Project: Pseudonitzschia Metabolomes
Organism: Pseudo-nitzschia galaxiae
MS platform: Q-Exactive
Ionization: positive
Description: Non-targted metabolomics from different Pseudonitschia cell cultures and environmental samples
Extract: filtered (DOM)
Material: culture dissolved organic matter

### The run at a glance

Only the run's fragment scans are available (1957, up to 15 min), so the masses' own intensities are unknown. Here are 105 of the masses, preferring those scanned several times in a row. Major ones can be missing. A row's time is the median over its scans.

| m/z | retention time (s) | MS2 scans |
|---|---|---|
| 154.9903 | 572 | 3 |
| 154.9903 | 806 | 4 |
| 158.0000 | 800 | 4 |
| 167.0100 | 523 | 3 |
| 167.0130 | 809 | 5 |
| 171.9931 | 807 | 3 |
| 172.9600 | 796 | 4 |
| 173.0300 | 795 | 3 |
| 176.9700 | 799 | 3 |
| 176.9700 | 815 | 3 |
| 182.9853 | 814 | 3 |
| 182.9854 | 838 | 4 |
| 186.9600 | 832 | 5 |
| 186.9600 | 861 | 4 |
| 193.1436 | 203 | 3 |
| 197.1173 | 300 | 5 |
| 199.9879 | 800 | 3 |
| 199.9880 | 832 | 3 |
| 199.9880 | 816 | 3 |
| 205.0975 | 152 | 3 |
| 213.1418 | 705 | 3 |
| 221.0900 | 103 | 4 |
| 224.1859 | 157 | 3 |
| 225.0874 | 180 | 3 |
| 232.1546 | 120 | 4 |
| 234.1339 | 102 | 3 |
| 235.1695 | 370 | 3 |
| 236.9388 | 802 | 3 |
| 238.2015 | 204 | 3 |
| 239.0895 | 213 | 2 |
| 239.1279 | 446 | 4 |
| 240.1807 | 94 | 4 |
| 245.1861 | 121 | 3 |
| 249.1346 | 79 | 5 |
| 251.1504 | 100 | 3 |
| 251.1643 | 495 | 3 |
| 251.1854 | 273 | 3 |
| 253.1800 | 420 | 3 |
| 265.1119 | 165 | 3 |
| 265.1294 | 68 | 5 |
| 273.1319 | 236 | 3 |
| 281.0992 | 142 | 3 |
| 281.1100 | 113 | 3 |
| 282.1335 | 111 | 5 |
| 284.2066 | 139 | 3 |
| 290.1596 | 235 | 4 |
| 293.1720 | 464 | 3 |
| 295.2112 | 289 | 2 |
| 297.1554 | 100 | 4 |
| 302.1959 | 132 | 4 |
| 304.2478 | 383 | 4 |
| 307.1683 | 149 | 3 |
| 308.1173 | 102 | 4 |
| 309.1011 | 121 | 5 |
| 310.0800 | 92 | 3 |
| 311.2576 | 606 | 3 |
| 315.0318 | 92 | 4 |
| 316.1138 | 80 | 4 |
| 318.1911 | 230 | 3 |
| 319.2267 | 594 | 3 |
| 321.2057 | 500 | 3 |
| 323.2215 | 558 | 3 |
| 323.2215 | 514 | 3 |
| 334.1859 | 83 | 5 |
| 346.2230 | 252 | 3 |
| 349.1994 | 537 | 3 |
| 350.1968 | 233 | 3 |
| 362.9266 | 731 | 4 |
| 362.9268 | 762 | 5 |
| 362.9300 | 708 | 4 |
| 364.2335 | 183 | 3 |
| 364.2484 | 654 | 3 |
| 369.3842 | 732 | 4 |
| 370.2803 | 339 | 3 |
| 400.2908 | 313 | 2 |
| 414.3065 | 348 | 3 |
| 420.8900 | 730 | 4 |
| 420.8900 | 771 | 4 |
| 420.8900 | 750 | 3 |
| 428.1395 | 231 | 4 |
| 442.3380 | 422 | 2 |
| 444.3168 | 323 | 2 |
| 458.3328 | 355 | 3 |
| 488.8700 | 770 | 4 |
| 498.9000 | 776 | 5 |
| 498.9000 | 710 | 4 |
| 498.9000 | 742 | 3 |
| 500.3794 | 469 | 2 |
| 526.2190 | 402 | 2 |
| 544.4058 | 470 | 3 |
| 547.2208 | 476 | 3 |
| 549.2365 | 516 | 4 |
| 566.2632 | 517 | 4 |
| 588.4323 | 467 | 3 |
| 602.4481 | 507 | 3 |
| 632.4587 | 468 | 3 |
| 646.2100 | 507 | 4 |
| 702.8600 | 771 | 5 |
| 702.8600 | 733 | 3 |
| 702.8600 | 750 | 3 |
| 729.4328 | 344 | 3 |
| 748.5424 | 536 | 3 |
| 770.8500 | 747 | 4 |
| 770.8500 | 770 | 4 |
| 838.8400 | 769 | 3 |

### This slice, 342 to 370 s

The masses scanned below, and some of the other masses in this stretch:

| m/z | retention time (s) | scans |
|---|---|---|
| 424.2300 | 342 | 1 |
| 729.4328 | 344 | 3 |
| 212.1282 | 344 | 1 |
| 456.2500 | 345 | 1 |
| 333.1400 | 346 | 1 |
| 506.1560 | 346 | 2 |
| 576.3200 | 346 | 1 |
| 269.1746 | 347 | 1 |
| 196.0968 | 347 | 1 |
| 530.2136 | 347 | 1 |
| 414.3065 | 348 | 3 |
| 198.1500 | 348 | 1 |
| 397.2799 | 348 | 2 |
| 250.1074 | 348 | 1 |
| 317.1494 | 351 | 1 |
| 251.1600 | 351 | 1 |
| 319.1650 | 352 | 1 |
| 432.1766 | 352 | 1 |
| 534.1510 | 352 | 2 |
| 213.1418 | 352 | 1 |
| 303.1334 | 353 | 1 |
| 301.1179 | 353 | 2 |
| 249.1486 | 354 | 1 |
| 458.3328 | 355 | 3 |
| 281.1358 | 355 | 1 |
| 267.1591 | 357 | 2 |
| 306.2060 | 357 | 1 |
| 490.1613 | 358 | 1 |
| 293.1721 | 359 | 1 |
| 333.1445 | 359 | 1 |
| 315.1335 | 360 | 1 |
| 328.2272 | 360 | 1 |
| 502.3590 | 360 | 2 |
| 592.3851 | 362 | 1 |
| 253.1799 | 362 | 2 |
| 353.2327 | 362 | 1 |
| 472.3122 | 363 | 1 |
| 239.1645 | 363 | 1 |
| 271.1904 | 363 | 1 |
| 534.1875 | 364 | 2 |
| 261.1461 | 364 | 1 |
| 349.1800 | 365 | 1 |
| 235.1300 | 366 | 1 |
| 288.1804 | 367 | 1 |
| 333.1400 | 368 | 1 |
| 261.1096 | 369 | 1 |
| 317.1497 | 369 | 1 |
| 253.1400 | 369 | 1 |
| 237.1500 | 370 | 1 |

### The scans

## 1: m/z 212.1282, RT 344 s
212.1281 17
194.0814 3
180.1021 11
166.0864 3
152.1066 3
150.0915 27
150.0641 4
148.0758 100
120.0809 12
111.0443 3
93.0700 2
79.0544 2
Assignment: Ion C11H18NO3+, likely [M+H]+ of C11H17NO3; structure open. Estimated probability 0.97.
Peak assignments:
  120.0809 = C8H10N+ loss of C3H8O3
  148.0758 = C9H10NO+
  150.0915 = C9H12NO+ loss of C2H6O2
  180.1021 = C10H14NO2+ loss of CH4O
  212.1281 = precursor

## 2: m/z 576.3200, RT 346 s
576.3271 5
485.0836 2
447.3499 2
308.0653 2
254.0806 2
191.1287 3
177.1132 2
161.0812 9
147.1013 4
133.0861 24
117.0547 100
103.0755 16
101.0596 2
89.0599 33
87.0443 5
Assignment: Ion C24H50NO14+, likely [M+NH4]+ of C24H46O14; structure open. Estimated probability 0.98. Likely class: Carboxylic acids and derivatives.
Chance of each structure for C24H46O14 [M+NH4]+:
  O=C(O)CCOCCOCCOCCOCCOCCOCCOCCOCCOCCOCCC(=O)O: 0.24
  COC(=O)COCCOCCOCCOCCOCCOCCOCCOCCOCCOCC(=O)OC: 0.22
  something else: 0.54
Peak assignments:
  87.0443 = C4H7O2+
  89.0599 = C4H9O2+
  103.0755 = C5H11O2+
  117.0547 = C5H9O3+
  133.0861 = C6H13O3+
  161.0812 = C7H13O4+
  576.3271 = precursor

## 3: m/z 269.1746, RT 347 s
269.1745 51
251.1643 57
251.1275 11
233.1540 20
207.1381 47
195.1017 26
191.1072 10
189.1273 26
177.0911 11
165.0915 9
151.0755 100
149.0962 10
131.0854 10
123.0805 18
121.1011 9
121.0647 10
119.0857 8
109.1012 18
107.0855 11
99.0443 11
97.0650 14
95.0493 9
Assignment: The ion is C15H25O4+. Estimated probability 0.99.
Peak assignments:
  95.0493 = C6H7O+
  97.0650 = C6H9O+
  99.0443 = C5H7O2+
  107.0855 = C8H11+
  109.1012 = C8H13+
  119.0857 = C9H11+
  121.0647 = C8H9O+
  121.1011 = C9H13+
  123.0805 = C8H11O+
  131.0854 = C10H11+
  149.0962 = C10H13O+
  151.0755 = C9H11O2+
  165.0915 = C10H13O2+
  189.1273 = C13H17O+
  191.1072 = C12H15O2+
  195.1017 = C11H15O3+ loss of C4H10O
  207.1381 = C13H19O2+ loss of C2H6O2
  233.1540 = C15H21O2+ loss of 2 H2O
  251.1643 = C15H23O3+ loss of H2O
  269.1745 = precursor

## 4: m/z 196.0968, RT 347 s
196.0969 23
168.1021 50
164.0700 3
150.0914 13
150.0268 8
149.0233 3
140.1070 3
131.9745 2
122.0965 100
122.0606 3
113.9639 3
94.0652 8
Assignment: Ion C10H14NO3+, likely [M+H]+ of C10H13NO3; structure open. Estimated probability 0.87.
Peak assignments:
  94.0652 = C6H8N+
  122.0965 = C8H12N+ loss of C2H2O3
  150.0914 = C9H12NO+ loss of CH2O2
  168.1021 = C9H14NO2+ loss of CO
  196.0969 = precursor

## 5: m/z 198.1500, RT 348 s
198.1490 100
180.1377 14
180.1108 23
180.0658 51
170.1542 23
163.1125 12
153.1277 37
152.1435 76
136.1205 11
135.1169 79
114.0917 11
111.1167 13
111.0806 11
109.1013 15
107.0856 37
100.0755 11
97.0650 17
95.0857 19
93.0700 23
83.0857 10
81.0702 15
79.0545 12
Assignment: The ion is C11H20NO2+. Estimated probability 1.00.
Chance of each structure for C11H19NO2 [M+H]+:
  azacyclododecane-2,12-dione, O=C1CCCCCCCCCC(=O)N1: 0.11
  something else: 0.89
Peak assignments:
  79.0545 = C6H7+
  81.0702 = C6H9+
  83.0857 = C6H11+
  93.0700 = C7H9+
  95.0857 = C7H11+
  97.0650 = C6H9O+
  100.0755 = C5H10NO+ loss of C6H10O
  107.0856 = C8H11+ loss of C3H9NO2
  109.1013 = C8H13+ loss of C3H7NO2
  111.0806 = C7H11O+ loss of C4H9NO
  111.1167 = C8H15+ loss of C3H5NO2
  114.0917 = C6H12NO+ loss of C5H8O
  135.1169 = C10H15+ loss of CH5NO2
  152.1435 = C10H18N+ loss of CH2O2
  153.1277 = C10H17O+ loss of CH3NO
  163.1125 = C11H15O+ loss of H2O + NH3
  170.1542 = C10H20NO+ loss of CO
  180.1377 = C11H18NO+ loss of H2O
  198.1490 = precursor

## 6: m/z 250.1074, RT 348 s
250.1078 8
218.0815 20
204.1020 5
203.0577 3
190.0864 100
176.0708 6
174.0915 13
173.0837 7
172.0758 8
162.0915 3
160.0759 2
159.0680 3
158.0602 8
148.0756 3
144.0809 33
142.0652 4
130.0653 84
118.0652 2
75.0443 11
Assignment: Ion C13H16NO4+, likely [M+H]+ of C13H15NO4; structure open. Estimated probability 0.87. Likely class: Indoles and derivatives.
Peak assignments:
  75.0443 = C3H7O2+
  130.0653 = C9H8N+
  144.0809 = C10H10N+
  158.0602 = C10H8NO+ loss of C3H8O3
  172.0758 = C11H10NO+ loss of C2H6O3
  174.0915 = C11H12NO+ loss of C2H4O3
  176.0708 = C10H10NO2+ loss of C3H6O2
  190.0864 = C11H12NO2+ loss of C2H4O2
  204.1020 = C12H14NO2+ loss of CH2O2
  218.0815 = C12H12NO3+ loss of CH4O
  250.1078 = precursor

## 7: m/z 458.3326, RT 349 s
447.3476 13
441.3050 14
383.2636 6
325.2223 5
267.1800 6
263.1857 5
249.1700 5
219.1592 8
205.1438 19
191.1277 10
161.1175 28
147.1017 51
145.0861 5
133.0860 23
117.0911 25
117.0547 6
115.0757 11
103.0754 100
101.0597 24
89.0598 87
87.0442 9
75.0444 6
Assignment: Ion C21H48NO9+, likely [M+NH4]+ of C21H44O9; structure open. Estimated probability 0.92. Likely class: Organooxygen compounds.
Peak assignments:
  75.0444 = C3H7O2+
  87.0442 = C4H7O2+
  89.0598 = C4H9O2+
  101.0597 = C5H9O2+
  103.0754 = C5H11O2+
  115.0757 = C6H11O2+
  117.0547 = C5H9O3+
  117.0911 = C6H13O2+
  133.0860 = C6H13O3+
  145.0861 = C7H13O3+
  147.1017 = C7H15O3+
  161.1175 = C8H17O3+
  191.1277 = C9H19O4+
  205.1438 = C10H21O4+
  219.1592 = C11H23O4+
  249.1700 = C12H25O5+
  267.1800 = C12H27O6+
  325.2223 = C15H33O7+
  383.2636 = C18H39O8+ loss of C3H9NO
  441.3050 = C21H45O9+ loss of NH3

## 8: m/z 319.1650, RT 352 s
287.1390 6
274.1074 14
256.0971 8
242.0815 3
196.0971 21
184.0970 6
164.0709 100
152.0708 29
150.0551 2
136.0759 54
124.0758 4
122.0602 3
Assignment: Ion C17H23N2O4+, likely [M+H]+ of C17H22N2O4; structure open. Estimated probability 0.91.
Peak assignments:
  136.0759 = C8H10NO+
  152.0708 = C8H10NO2+
  164.0709 = C9H10NO2+
  184.0970 = C9H14NO3+
  196.0971 = C10H14NO3+
  256.0971 = C15H14NO3+
  274.1074 = C15H16NO4+ loss of C2H7N
  287.1390 = C16H19N2O3+ loss of CH4O

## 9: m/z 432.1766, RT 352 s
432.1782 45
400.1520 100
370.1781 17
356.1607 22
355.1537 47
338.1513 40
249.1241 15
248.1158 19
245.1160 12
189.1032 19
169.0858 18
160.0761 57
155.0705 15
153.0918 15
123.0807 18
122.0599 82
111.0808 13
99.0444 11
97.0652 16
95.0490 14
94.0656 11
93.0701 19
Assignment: The ion is C21H26N3O7+. This scan alone may not settle the call. Estimated probability 0.93.
Peak assignments:
  93.0701 = C7H9+
  94.0656 = C6H8N+
  95.0490 = C6H7O+
  97.0652 = C6H9O+
  99.0444 = C5H7O2+
  111.0808 = C7H11O+
  122.0599 = C7H8NO+
  123.0807 = C8H11O+
  153.0918 = C9H13O2+
  155.0705 = C8H11O3+
  160.0761 = C10H10NO+
  169.0858 = C9H13O3+
  189.1032 = C11H13N2O+
  245.1160 = C13H15N3O2+•
  248.1158 = C13H16N2O3+•
  249.1241 = C13H17N2O3+
  338.1513 = C19H20N3O3+ loss of C2H6O4
  356.1607 = C19H22N3O4+ loss of C2H4O3
  370.1781 = C20H24N3O4+ loss of CH2O3
  400.1520 = C20H22N3O6+ loss of CH4O
  432.1782 = precursor

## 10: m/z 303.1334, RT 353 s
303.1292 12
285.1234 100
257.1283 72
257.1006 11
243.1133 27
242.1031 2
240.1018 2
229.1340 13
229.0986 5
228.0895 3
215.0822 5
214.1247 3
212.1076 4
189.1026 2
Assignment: The ion is C16H19N2O4+. Estimated probability 1.00.
Peak assignments:
  212.1076 = C14H14NO+ loss of C2H5NO3
  215.0822 = C12H11N2O2+ loss of C4H8O2
  229.1340 = C14H17N2O+ loss of C2H2O3
  243.1133 = C14H15N2O2+ loss of C2H4O2
  257.1283 = C15H17N2O2+ loss of CH2O2
  285.1234 = C16H17N2O3+ loss of H2O

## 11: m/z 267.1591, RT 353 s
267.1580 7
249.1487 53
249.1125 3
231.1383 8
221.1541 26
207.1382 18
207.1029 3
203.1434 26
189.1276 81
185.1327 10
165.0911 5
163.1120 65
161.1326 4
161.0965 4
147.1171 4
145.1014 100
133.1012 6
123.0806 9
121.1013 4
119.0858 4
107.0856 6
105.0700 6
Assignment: The ion is C15H23O4+. Estimated probability 1.00.
Peak assignments:
  105.0700 = C8H9+
  107.0856 = C8H11+
  121.1013 = C9H13+
  123.0806 = C8H11O+
  133.1012 = C10H13+
  145.1014 = C11H13+
  161.1326 = C12H17+
  163.1120 = C11H15O+
  165.0911 = C10H13O2+
  185.1327 = C14H17+
  189.1276 = C13H17O+ loss of C2H6O3
  203.1434 = C14H19O+ loss of CH2O2 + H2O
  207.1382 = C13H19O2+ loss of C2H4O2
  221.1541 = C14H21O2+ loss of CH2O2
  231.1383 = C15H19O2+ loss of 2 H2O
  249.1487 = C15H21O3+ loss of H2O
  267.1580 = precursor

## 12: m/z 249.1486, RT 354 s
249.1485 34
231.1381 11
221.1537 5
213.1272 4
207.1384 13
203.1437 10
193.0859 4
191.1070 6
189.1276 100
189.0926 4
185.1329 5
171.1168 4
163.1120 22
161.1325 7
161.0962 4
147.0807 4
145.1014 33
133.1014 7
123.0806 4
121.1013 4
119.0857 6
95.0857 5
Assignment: The ion is C15H21O3+. Estimated probability 1.00.
Peak assignments:
  95.0857 = C7H11+
  119.0857 = C9H11+
  121.1013 = C9H13+
  123.0806 = C8H11O+
  133.1014 = C10H13+
  145.1014 = C11H13+
  147.0807 = C10H11O+
  161.0962 = C11H13O+ loss of C4H8O2
  161.1325 = C12H17+ loss of C3H4O3
  163.1120 = C11H15O+ loss of C4H6O2
  185.1329 = C14H17+ loss of CH2O2 + H2O
  189.1276 = C13H17O+ loss of C2H4O2
  191.1070 = C12H15O2+ loss of C3H6O
  193.0859 = C11H13O3+ loss of C4H8
  203.1437 = C14H19O+ loss of CH2O2
  207.1384 = C13H19O2+ loss of C2H2O
  221.1537 = C14H21O2+ loss of CO
  231.1381 = C15H19O2+ loss of H2O
  249.1485 = precursor

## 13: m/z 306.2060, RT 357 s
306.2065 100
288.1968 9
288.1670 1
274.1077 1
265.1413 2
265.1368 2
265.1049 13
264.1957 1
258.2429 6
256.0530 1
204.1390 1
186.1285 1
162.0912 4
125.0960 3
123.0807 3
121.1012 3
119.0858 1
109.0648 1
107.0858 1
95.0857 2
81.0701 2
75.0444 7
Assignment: Ion formula probably C18H28NO3+. Estimated probability 0.84.
Peak assignments:
  75.0444 = C3H7O2+
  81.0701 = C6H9+
  95.0857 = C7H11+
  107.0858 = C8H11+
  109.0648 = C7H9O+
  119.0858 = C9H11+
  121.1012 = C9H13+
  123.0807 = C8H11O+
  125.0960 = C8H13O+
  162.0912 = C10H12NO+
  186.1285 = C13H16N+
  204.1390 = C13H18NO+
  264.1957 = C16H26NO2+ loss of C2H2O
  288.1968 = C18H26NO2+ loss of H2O
  306.2065 = precursor

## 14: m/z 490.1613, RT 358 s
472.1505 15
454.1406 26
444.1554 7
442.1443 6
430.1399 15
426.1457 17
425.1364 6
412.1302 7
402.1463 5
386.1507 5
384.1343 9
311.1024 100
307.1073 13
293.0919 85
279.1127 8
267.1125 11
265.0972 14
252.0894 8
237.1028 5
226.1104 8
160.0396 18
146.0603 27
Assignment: Ion C26H24N3O7+, likely [M+H]+ of C26H23N3O7; structure open. Estimated probability 0.97. Likely class: Benzene and substituted derivatives.
Peak assignments:
  146.0603 = C9H8NO+
  160.0396 = C9H6NO2+
  237.1028 = C15H13N2O+
  265.0972 = C16H13N2O2+
  267.1125 = C16H15N2O2+
  279.1127 = C17H15N2O2+
  293.0919 = C17H13N2O3+
  307.1073 = C18H15N2O3+
  311.1024 = C17H15N2O4+
  384.1343 = C23H18N3O3+
  386.1507 = C23H20N3O3+
  402.1463 = C23H20N3O4+ loss of C3H4O3
  412.1302 = C24H18N3O4+ loss of C2H6O3
  425.1364 = C22H21N2O7+ loss of C4H3N
  426.1457 = C25H20N3O4+ loss of CH2O2 + H2O
  430.1399 = C24H20N3O5+ loss of C2H4O2
  444.1554 = C25H22N3O5+ loss of CH2O2
  454.1406 = C26H20N3O5+ loss of 2 H2O
  472.1505 = C26H22N3O6+ loss of H2O

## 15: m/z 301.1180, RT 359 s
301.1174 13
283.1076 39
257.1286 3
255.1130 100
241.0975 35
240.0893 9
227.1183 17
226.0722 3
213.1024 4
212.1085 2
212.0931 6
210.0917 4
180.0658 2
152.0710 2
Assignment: The ion is C16H17N2O4+. Estimated probability 1.00.
Peak assignments:
  210.0917 = C14H12NO+ loss of C2H5NO3
  227.1183 = C14H15N2O+ loss of C2H2O3
  241.0975 = C14H13N2O2+ loss of C2H4O2
  255.1130 = C15H15N2O2+ loss of CH2O2
  283.1076 = C16H15N2O3+ loss of H2O
  301.1174 = precursor

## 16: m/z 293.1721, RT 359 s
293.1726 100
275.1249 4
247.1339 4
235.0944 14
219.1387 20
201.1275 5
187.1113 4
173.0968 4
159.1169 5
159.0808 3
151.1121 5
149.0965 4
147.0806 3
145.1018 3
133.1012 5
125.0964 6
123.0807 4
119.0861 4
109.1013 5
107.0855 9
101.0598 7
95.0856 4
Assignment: Ion C15H26NaO4+, likely [M+Na]+ of C15H26O4; structure open. Estimated probability 0.78.
Peak assignments:
  95.0856 = C7H11+
  101.0598 = C5H9O2+
  107.0855 = C8H11+
  109.1013 = C8H13+
  119.0861 = C9H11+
  123.0807 = C8H11O+
  125.0964 = C8H13O+
  133.1012 = C10H13+
  145.1018 = C11H13+
  147.0806 = C10H11O+
  149.0965 = C10H13O+
  151.1121 = C10H15O+
  159.0808 = C11H11O+
  159.1169 = C12H15+
  173.0968 = C12H13O+
  187.1113 = C13H15O+
  201.1275 = C14H17O+
  219.1387 = C14H19O2+
  235.0944 = C11H16NaO4+ loss of C4H10
  293.1726 = precursor

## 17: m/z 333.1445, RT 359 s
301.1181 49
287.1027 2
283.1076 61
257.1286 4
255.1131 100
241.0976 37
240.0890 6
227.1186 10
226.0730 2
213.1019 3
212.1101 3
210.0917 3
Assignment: Ion C17H21N2O5+, likely [M+H]+ of C17H20N2O5; structure open. Estimated probability 0.94.
Peak assignments:
  227.1186 = C14H15N2O+
  241.0976 = C14H13N2O2+ loss of C3H8O3
  255.1131 = C15H15N2O2+ loss of C2H6O3
  283.1076 = C16H15N2O3+
  301.1181 = C16H17N2O4+ loss of CH4O

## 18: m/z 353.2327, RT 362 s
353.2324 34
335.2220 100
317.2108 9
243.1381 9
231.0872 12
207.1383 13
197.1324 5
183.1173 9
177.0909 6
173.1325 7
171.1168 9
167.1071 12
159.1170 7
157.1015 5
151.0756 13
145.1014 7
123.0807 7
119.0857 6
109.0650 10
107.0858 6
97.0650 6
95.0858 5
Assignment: The ion is C20H33O5+. Estimated probability 1.00.
Peak assignments:
  95.0858 = C7H11+
  97.0650 = C6H9O+
  107.0858 = C8H11+
  109.0650 = C7H9O+
  119.0857 = C9H11+
  123.0807 = C8H11O+
  145.1014 = C11H13+
  151.0756 = C9H11O2+
  157.1015 = C12H13+
  159.1170 = C12H15+
  167.1071 = C10H15O2+
  171.1168 = C13H15+
  173.1325 = C13H17+
  177.0909 = C11H13O2+
  183.1173 = C14H15+
  207.1383 = C13H19O2+
  317.2108 = C20H29O3+ loss of 2 H2O
  335.2220 = C20H31O4+ loss of H2O
  353.2324 = precursor

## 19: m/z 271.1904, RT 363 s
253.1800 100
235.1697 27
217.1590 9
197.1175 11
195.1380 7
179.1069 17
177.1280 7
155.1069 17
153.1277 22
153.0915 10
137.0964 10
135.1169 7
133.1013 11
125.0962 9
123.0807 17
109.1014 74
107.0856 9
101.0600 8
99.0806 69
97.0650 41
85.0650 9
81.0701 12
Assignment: Elutes with scan 16, and together they fit one molecule, C15H26O4, as [M+Na]+ there and [M+H]+ here. That would make the ion C15H27O4+.
Peak assignments:
  81.0701 = C6H9+
  85.0650 = C5H9O+
  97.0650 = C6H9O+
  99.0806 = C6H11O+
  101.0600 = C5H9O2+
  107.0856 = C8H11+
  109.1014 = C8H13+
  123.0807 = C8H11O+
  125.0962 = C8H13O+
  133.1013 = C10H13+
  135.1169 = C10H15+
  137.0964 = C9H13O+
  153.0915 = C9H13O2+
  153.1277 = C10H17O+
  155.1069 = C9H15O2+
  177.1280 = C12H17O+
  195.1380 = C12H19O2+ loss of C3H8O2
  197.1175 = C11H17O3+ loss of C4H10O
  217.1590 = C15H21O+ loss of 3 H2O
  235.1697 = C15H23O2+ loss of 2 H2O
  253.1800 = C15H25O3+ loss of H2O

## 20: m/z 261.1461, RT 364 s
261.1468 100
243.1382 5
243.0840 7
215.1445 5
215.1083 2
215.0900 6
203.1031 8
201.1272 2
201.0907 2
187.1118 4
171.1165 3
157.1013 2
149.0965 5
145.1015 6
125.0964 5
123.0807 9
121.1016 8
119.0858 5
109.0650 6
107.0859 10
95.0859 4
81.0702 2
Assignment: Ion C14H22NaO3+, likely [M+Na]+ of C14H22O3; structure open. This ion alone may not settle the call. Estimated probability 0.76.
Peak assignments:
  81.0702 = C6H9+
  95.0859 = C7H11+
  107.0859 = C8H11+
  109.0650 = C7H9O+
  119.0858 = C9H11+
  121.1016 = C9H13+
  123.0807 = C8H11O+
  125.0964 = C8H13O+
  145.1015 = C11H13+
  149.0965 = C10H13O+
  157.1013 = C12H13+
  171.1165 = C13H15+
  187.1118 = C13H15O+
  201.1272 = C14H17O+
  261.1468 = precursor

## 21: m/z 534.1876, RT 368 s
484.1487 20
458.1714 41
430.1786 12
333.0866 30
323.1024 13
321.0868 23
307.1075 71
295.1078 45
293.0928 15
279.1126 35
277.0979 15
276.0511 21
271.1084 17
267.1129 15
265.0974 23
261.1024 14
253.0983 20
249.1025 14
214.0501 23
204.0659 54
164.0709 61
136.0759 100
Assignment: Low-mass fragments fit 136.0759 C8H10NO+. Commonly read as 136.0759 (tyrosine immonium), though other structures fit. Candidate ion formulas, none certain: C28H28N3O8+ 0.18.

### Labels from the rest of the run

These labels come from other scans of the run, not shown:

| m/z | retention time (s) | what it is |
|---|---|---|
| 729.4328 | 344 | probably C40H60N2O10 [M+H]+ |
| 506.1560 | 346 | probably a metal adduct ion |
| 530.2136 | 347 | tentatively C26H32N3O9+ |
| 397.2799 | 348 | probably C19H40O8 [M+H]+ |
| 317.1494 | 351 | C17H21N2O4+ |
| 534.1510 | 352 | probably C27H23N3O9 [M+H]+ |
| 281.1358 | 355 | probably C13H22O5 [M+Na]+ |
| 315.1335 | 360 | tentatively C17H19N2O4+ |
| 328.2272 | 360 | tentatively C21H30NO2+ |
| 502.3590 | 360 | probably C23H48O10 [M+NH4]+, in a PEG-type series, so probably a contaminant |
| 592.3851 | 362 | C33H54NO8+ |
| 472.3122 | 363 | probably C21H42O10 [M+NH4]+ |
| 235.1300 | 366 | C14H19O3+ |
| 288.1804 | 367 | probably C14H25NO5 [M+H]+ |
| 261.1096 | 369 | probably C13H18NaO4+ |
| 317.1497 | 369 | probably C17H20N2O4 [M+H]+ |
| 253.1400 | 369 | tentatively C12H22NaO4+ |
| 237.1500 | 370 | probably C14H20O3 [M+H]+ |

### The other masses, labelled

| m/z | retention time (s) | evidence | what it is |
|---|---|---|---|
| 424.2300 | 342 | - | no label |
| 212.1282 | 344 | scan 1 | probably C11H17NO3 [M+H]+ |
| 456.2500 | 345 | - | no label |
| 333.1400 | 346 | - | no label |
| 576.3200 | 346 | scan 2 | probably C24H46O14 [M+NH4]+ |
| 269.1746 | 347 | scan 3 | C15H25O4+ |
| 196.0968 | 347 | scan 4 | probably C10H13NO3 [M+H]+ |
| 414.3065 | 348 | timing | probably [M+NH4]+ of the molecule that gives 397.2799 (C19H40O8) |
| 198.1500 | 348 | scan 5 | C11H20NO2+ |
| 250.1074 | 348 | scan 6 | probably C13H15NO4 [M+H]+ |
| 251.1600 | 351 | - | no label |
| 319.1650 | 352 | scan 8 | probably C17H22N2O4 [M+H]+ |
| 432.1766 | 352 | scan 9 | probably C21H26N3O7+ |
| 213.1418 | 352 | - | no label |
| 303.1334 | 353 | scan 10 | C16H19N2O4+ |
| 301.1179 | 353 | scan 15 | C16H17N2O4+ |
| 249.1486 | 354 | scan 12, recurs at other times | C15H21O3+ (perhaps background, or a peak's tail) |
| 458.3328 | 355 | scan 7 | probably C21H44O9 [M+NH4]+, in a PEG-type series, so probably a contaminant |
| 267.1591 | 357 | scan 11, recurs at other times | C15H23O4+ (perhaps background, or a peak's tail) |
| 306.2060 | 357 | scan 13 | tentatively C18H28NO3+ |
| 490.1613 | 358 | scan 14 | probably C26H23N3O7 [M+H]+ |
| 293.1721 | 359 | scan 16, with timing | probably [M+Na]+ of the molecule that gives 271.1904 (C15H26O4) |
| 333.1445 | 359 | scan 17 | probably C17H20N2O5 [M+H]+ |
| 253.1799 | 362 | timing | probably [M+H-H2O]+ of the molecule that gives 271.1904 (C15H26O4) |
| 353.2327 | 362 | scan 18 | C20H33O5+ |
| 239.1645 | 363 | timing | probably [M+H]+ of the molecule that gives 261.1461 (C14H22O3) |
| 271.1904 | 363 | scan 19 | probably C15H26O4 [M+H]+ |
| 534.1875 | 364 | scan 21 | no label |
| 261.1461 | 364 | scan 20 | probably C14H22O3 [M+Na]+ |
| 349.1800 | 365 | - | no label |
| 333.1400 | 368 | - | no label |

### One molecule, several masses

- At 348 s, 2 masses probably come from one molecule, C19H40O8: 397.2799 [M+H]+ and 414.3065 [M+NH4]+.
- At 363 s, 3 masses probably come from one molecule, C15H26O4: 271.1904 [M+H]+, 293.1721 [M+Na]+ and 253.1799 [M+H-H2O]+.
- At 364 s, 2 masses probably come from one molecule, C14H22O3: 261.1461 [M+Na]+ and 239.1645 [M+H]+.